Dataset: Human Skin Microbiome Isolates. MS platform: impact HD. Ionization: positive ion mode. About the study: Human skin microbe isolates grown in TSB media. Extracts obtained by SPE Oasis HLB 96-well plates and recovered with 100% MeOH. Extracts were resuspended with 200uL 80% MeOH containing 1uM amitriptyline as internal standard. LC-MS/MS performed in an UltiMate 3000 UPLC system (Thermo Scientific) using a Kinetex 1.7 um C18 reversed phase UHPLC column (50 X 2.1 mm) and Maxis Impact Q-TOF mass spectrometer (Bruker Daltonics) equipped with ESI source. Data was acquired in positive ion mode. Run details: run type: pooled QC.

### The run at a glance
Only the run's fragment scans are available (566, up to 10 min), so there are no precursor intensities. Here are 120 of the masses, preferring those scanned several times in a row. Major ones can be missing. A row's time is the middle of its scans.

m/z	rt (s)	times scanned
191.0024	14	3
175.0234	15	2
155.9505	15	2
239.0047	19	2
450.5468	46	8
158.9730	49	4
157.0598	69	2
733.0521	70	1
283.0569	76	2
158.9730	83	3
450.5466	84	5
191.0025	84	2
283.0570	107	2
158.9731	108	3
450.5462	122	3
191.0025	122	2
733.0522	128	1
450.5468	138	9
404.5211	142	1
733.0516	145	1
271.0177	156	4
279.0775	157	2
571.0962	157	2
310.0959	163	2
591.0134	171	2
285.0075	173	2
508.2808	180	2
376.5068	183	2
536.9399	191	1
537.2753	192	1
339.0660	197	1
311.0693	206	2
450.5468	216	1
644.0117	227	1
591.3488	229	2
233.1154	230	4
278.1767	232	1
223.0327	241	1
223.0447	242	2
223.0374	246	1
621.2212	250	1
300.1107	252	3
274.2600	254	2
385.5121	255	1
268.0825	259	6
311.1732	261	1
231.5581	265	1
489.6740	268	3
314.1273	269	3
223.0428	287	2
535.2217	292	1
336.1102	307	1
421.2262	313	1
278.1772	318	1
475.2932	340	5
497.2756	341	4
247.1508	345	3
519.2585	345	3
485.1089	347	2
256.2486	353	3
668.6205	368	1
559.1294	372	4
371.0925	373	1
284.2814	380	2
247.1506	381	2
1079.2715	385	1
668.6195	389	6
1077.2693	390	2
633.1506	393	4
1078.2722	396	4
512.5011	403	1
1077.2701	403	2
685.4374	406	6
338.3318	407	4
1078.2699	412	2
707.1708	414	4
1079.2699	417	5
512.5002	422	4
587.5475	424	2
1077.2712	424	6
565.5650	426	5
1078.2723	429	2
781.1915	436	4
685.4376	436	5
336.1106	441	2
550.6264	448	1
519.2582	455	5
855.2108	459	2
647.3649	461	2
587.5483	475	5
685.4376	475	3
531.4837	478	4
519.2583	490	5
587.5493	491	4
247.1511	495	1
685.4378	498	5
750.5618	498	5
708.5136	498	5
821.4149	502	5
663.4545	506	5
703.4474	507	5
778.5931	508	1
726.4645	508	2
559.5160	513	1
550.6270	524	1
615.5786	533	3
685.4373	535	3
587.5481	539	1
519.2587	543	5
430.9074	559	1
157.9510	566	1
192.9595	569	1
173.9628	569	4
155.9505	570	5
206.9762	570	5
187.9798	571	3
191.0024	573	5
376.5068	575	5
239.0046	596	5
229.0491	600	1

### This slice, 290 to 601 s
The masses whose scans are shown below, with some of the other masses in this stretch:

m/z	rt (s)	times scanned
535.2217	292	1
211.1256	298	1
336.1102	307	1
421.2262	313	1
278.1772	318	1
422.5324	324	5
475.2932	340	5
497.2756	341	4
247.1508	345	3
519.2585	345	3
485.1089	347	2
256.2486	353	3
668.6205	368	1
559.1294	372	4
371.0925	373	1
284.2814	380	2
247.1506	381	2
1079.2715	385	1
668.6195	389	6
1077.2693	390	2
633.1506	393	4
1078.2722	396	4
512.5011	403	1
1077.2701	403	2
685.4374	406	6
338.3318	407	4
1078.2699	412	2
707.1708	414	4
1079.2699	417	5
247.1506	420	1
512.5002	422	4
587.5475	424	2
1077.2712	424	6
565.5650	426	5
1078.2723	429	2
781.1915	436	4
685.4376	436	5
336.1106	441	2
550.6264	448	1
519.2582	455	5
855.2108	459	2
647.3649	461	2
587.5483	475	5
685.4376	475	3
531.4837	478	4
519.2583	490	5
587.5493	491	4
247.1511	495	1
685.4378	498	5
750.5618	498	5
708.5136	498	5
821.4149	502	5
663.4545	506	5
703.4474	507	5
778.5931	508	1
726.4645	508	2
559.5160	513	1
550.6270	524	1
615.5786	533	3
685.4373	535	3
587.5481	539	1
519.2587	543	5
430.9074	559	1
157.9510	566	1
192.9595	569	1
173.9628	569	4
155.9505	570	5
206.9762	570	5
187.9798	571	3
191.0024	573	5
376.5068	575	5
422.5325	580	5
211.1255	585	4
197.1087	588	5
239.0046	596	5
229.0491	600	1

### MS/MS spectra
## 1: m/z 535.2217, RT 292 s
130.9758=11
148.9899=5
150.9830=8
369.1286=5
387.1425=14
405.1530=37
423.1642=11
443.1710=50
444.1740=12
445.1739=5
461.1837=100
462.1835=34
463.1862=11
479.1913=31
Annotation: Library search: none. Formula candidates: C21H41N2NaO8PS+, score 0.26.

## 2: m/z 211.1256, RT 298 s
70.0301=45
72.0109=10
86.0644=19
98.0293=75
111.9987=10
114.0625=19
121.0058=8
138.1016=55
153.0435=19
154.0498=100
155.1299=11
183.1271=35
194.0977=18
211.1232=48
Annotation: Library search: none. No formula scored well. Losses from the precursor: NH3 to 194.0977.

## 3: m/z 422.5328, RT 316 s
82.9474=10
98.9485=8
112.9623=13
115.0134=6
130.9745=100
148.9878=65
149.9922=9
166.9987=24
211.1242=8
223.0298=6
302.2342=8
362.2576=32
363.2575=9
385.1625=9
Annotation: Reads as inorganic or metal-containing ion.

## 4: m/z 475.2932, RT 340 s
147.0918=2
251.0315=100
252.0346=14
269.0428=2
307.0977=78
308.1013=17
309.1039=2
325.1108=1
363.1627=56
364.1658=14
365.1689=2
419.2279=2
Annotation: Tentative composition C26H35N8O+. This ion alone may not settle the call. Much of the strong signal is not assigned to this ion.

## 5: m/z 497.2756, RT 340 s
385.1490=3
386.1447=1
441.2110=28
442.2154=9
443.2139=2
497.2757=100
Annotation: Tentative composition C26H34N8NaO+. This scan alone may not settle the call.
Peaks:
385.1490 = C18H18N8NaO+ loss of C8H16
441.2110 = C22H26N8NaO+ loss of C4H8
497.2757 = C26H34N8NaO+ precursor

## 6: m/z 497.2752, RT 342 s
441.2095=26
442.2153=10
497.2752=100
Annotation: Tentative composition C26H34N8NaO+. This scan alone may not settle the call.

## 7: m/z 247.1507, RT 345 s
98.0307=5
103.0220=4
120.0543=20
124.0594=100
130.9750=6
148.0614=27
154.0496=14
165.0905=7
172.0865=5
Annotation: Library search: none. No formula scored well.

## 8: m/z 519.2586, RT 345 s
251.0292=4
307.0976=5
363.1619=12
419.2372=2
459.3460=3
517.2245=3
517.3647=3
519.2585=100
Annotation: Tentative composition C27H36N4NaO5+. This ion alone may not settle the call.
Peaks:
251.0292 = C11H6N3NaO3+•
307.0976 = C19H15O4+
363.1619 = C26H21NO+•
519.2585 = C27H36N4NaO5+ precursor

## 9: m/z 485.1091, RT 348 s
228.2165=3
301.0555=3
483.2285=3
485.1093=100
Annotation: Reads as siloxane background ion. This scan alone may not settle the call.

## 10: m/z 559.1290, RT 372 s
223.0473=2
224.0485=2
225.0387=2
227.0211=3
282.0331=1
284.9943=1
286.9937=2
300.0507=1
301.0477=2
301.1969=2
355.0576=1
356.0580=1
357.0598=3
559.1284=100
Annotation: Tentative composition C26H25ClN6NaO3S+. This scan alone may not settle the call.
Peaks:
224.0485 = C9H10N3O2S+
225.0387 = C9H6N4NaO2+
559.1284 = C26H25ClN6NaO3S+ precursor
Structure candidates for C26H25ClN6O3S [M+Na]+, most likely first:
N#CCCN(C1CCCC1)S(=O)(=O)c1ccc(Nc2ncc3c(n2)-c2ccc(Cl)cc2NC(=O)C3)cc1, p=0.08
[C-]#[N+]CCN(C1CCCC1)S(=O)(=O)c1ccc(Nc2ncc3c(n2)-c2ccc(Cl)cc2NC(=O)C3)cc1, p=0.03
something else, p=0.89

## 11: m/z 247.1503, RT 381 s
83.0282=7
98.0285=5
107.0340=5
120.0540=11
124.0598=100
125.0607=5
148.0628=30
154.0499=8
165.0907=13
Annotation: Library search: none. No formula scored well.

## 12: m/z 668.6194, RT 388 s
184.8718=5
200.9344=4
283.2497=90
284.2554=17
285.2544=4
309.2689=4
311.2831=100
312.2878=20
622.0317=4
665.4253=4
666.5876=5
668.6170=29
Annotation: Tentative composition C41H82NO5+. This scan alone may not settle the call.

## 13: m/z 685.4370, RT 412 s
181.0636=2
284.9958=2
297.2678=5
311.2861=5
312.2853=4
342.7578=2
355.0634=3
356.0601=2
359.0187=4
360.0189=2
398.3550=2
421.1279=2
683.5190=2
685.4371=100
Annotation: Composition C42H63NaO4P+; not identified further. This ion alone may not settle the call.

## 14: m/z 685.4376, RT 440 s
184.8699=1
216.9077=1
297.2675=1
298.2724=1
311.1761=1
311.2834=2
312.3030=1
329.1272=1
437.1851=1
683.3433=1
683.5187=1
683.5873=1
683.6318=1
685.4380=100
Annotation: Tentative composition C37H67O7P2+. This scan alone may not settle the call.

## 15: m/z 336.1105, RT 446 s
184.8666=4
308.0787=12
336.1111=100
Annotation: C17H14N5O3+; most likely C17H13N5O3 as [M+H]+. No structure assigned. This scan alone may not settle the call.
Peaks:
308.0787 = C15H10N5O3+ loss of C2H4
336.1111 = C17H14N5O3+ precursor

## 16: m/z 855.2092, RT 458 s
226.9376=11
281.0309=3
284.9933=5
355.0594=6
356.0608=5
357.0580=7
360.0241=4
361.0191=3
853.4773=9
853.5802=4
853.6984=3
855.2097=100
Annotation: Tentative composition C42H40NaO18+. This scan alone may not settle the call.
Peaks:
357.0580 = C16H14NaO8+
361.0191 = C16H9O10+
855.2097 = C42H40NaO18+ precursor

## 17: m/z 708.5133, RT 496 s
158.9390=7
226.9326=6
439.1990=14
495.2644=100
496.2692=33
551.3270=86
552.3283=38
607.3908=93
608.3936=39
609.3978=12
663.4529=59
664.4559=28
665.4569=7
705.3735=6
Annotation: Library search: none. Formula candidates: C44H71NO4P+, score 0.11. Losses from the precursor: C2H7N to 663.4529.

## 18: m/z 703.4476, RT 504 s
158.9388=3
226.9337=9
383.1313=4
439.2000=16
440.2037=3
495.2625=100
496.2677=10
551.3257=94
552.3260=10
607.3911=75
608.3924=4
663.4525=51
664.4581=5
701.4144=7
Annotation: Tentative composition C42H65NaO5P+.
Peaks:
439.2000 = C24H33NaO4P+
495.2625 = C28H41NaO4P+
551.3257 = C32H49NaO4P+ loss of C10H16O
607.3911 = C38H56O4P+ loss of C4H9NaO

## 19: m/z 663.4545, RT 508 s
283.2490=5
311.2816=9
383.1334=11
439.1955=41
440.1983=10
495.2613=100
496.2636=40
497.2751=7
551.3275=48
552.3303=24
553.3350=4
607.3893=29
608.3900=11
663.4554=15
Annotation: Composition C42H64O4P+; not identified further. This scan alone may not settle the call.

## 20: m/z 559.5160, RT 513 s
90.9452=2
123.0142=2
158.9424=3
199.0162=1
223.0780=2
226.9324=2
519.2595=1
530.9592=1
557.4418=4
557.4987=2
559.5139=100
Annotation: Reads as inorganic or metal-containing ion. This scan alone may not settle the call.

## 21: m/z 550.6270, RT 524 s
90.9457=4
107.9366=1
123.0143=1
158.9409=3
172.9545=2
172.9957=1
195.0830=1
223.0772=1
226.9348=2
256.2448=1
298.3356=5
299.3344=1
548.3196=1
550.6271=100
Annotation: Reads as inorganic or metal-containing ion. This scan alone may not settle the call.

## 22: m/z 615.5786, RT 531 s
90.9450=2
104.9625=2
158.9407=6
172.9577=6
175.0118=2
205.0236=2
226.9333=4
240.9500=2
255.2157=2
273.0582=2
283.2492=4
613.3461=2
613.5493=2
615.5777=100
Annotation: Reads as inorganic or metal-containing ion.

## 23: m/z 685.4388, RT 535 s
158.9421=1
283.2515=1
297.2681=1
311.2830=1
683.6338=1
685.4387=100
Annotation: Tentatively Tris(2,4-di-tert-butylphenyl)phosphate, CC(C)(C)c1ccc(OP(=O)(Oc2ccc(C(C)(C)C)cc2C(C)(C)C)Oc2ccc(C(C)(C)C)cc2C(C)(C)C)c(C(C)(C)C)c1 or a related isomer (C42H63O4P, [M+Na]+). This ion alone may not settle the call.

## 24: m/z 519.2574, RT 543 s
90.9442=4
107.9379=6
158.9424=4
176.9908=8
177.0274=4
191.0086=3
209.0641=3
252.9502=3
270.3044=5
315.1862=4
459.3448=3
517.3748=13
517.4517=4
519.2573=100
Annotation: Tentative composition C26H40NaO9+. This scan alone may not settle the call.

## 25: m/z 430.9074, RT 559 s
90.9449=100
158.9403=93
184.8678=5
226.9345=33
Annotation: Reads as inorganic or metal-containing ion.

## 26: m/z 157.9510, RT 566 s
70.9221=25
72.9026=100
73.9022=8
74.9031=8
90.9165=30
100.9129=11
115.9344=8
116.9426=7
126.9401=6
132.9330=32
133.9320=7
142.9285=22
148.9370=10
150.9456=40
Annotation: Reads as inorganic or metal-containing ion.

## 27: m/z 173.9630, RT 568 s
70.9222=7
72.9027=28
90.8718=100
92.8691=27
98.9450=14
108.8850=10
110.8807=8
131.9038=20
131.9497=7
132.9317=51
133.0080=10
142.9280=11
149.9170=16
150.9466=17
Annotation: Reads as inorganic or metal-containing ion.

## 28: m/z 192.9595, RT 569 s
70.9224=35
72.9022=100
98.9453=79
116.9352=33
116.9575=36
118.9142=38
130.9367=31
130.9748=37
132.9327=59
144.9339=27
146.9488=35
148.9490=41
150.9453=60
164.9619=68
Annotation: Reads as inorganic or metal-containing ion.

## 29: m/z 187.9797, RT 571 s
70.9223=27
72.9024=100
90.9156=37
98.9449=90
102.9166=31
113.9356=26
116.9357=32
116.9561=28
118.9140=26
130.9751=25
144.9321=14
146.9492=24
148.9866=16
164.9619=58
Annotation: Reads as inorganic or metal-containing ion.

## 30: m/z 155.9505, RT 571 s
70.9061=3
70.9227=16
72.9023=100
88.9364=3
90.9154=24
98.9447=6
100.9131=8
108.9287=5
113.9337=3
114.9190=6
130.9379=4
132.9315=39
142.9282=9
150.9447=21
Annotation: Reads as inorganic or metal-containing ion.

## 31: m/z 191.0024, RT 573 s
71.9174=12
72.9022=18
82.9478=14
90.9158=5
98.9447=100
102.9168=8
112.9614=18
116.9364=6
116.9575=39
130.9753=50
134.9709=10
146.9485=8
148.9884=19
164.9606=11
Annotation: Reads as inorganic or metal-containing ion.

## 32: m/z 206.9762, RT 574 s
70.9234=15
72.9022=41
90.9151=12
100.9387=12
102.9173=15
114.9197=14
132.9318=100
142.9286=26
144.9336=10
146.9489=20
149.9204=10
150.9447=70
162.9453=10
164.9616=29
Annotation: Reads as inorganic or metal-containing ion.

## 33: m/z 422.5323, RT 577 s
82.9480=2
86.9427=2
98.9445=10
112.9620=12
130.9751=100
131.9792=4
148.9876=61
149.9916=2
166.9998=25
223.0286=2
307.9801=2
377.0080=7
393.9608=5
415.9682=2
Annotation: Reads as inorganic or metal-containing ion.

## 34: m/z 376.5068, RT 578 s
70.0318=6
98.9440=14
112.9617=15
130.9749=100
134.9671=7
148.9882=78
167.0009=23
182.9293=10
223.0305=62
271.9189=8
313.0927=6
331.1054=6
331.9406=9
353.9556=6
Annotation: Reads as inorganic or metal-containing ion. This scan alone may not settle the call.

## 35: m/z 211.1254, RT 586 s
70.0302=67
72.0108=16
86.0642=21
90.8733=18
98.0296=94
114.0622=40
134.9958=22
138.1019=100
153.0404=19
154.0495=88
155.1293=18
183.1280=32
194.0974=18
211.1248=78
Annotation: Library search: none. No formula scored well. Losses from the precursor: NH3 to 194.0974.

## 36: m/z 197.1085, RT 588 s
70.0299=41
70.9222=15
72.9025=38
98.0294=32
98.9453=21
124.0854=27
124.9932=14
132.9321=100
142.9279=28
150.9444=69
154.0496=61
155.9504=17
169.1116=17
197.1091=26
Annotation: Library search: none. No formula scored well.

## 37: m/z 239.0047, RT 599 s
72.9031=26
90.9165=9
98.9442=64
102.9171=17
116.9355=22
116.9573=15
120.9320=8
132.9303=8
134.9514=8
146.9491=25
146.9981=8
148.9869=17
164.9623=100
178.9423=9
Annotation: Reads as inorganic or metal-containing ion.

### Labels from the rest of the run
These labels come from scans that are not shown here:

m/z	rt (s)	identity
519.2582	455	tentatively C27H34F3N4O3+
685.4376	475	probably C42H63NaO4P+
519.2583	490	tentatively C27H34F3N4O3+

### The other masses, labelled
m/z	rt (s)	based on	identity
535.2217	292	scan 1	unlabelled
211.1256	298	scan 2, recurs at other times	unlabelled (perhaps background, or a peak's tail)
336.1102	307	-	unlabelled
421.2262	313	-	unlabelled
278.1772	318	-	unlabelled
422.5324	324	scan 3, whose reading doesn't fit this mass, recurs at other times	unlabelled (perhaps background, or a peak's tail)
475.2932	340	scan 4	tentatively C26H35N8O+ (the spectrum may be mixed)
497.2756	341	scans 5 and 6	tentatively C26H34N8NaO+
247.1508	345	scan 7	unlabelled
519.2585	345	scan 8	tentatively C27H36N4NaO5+
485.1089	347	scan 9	probably a siloxane background ion
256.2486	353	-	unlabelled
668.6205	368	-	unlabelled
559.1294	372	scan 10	tentatively C26H25ClN6NaO3S+
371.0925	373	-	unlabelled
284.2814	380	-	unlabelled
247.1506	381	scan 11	unlabelled
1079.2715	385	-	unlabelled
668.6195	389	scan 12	tentatively C41H82NO5+
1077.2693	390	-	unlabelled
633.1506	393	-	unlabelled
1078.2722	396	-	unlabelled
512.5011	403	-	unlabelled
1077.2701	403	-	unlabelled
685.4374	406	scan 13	probably C42H63NaO4P+
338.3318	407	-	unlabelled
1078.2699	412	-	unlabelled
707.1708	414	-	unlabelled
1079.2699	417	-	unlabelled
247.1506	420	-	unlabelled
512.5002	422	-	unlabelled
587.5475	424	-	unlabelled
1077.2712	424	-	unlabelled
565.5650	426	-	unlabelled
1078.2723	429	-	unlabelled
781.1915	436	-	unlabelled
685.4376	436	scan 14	tentatively C37H67O7P2+
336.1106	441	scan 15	probably C17H13N5O3 [M+H]+
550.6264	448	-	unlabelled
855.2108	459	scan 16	tentatively C42H40NaO18+
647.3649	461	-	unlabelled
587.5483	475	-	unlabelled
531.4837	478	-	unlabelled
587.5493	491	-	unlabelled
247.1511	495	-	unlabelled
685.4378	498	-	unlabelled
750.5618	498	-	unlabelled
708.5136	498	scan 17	unlabelled
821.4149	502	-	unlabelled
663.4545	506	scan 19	probably C42H64O4P+
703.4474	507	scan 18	tentatively C42H65NaO5P+
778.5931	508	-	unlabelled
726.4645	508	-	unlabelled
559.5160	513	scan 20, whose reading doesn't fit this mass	unlabelled
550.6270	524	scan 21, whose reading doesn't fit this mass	unlabelled
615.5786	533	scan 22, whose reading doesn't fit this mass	unlabelled
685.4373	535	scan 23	tentatively Tris(2,4-di-tert-butylphenyl)phosphate or an isomer, C42H63O4P [M+Na]+, usually a lab contaminant
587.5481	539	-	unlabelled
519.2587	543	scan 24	tentatively C26H40NaO9+
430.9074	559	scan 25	probably an inorganic or metal-containing ion
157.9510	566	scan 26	probably an inorganic or metal-containing ion
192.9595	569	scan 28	probably an inorganic or metal-containing ion
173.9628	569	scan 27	probably an inorganic or metal-containing ion
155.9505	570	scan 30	probably an inorganic or metal-containing ion
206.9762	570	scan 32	probably an inorganic or metal-containing ion
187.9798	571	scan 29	probably an inorganic or metal-containing ion
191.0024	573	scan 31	probably an inorganic or metal-containing ion
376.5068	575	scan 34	probably an inorganic or metal-containing ion
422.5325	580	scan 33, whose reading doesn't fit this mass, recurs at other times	unlabelled (perhaps background, or a peak's tail)
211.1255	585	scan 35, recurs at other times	unlabelled (perhaps background, or a peak's tail)
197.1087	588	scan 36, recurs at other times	unlabelled (perhaps background, or a peak's tail)
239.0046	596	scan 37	probably an inorganic or metal-containing ion
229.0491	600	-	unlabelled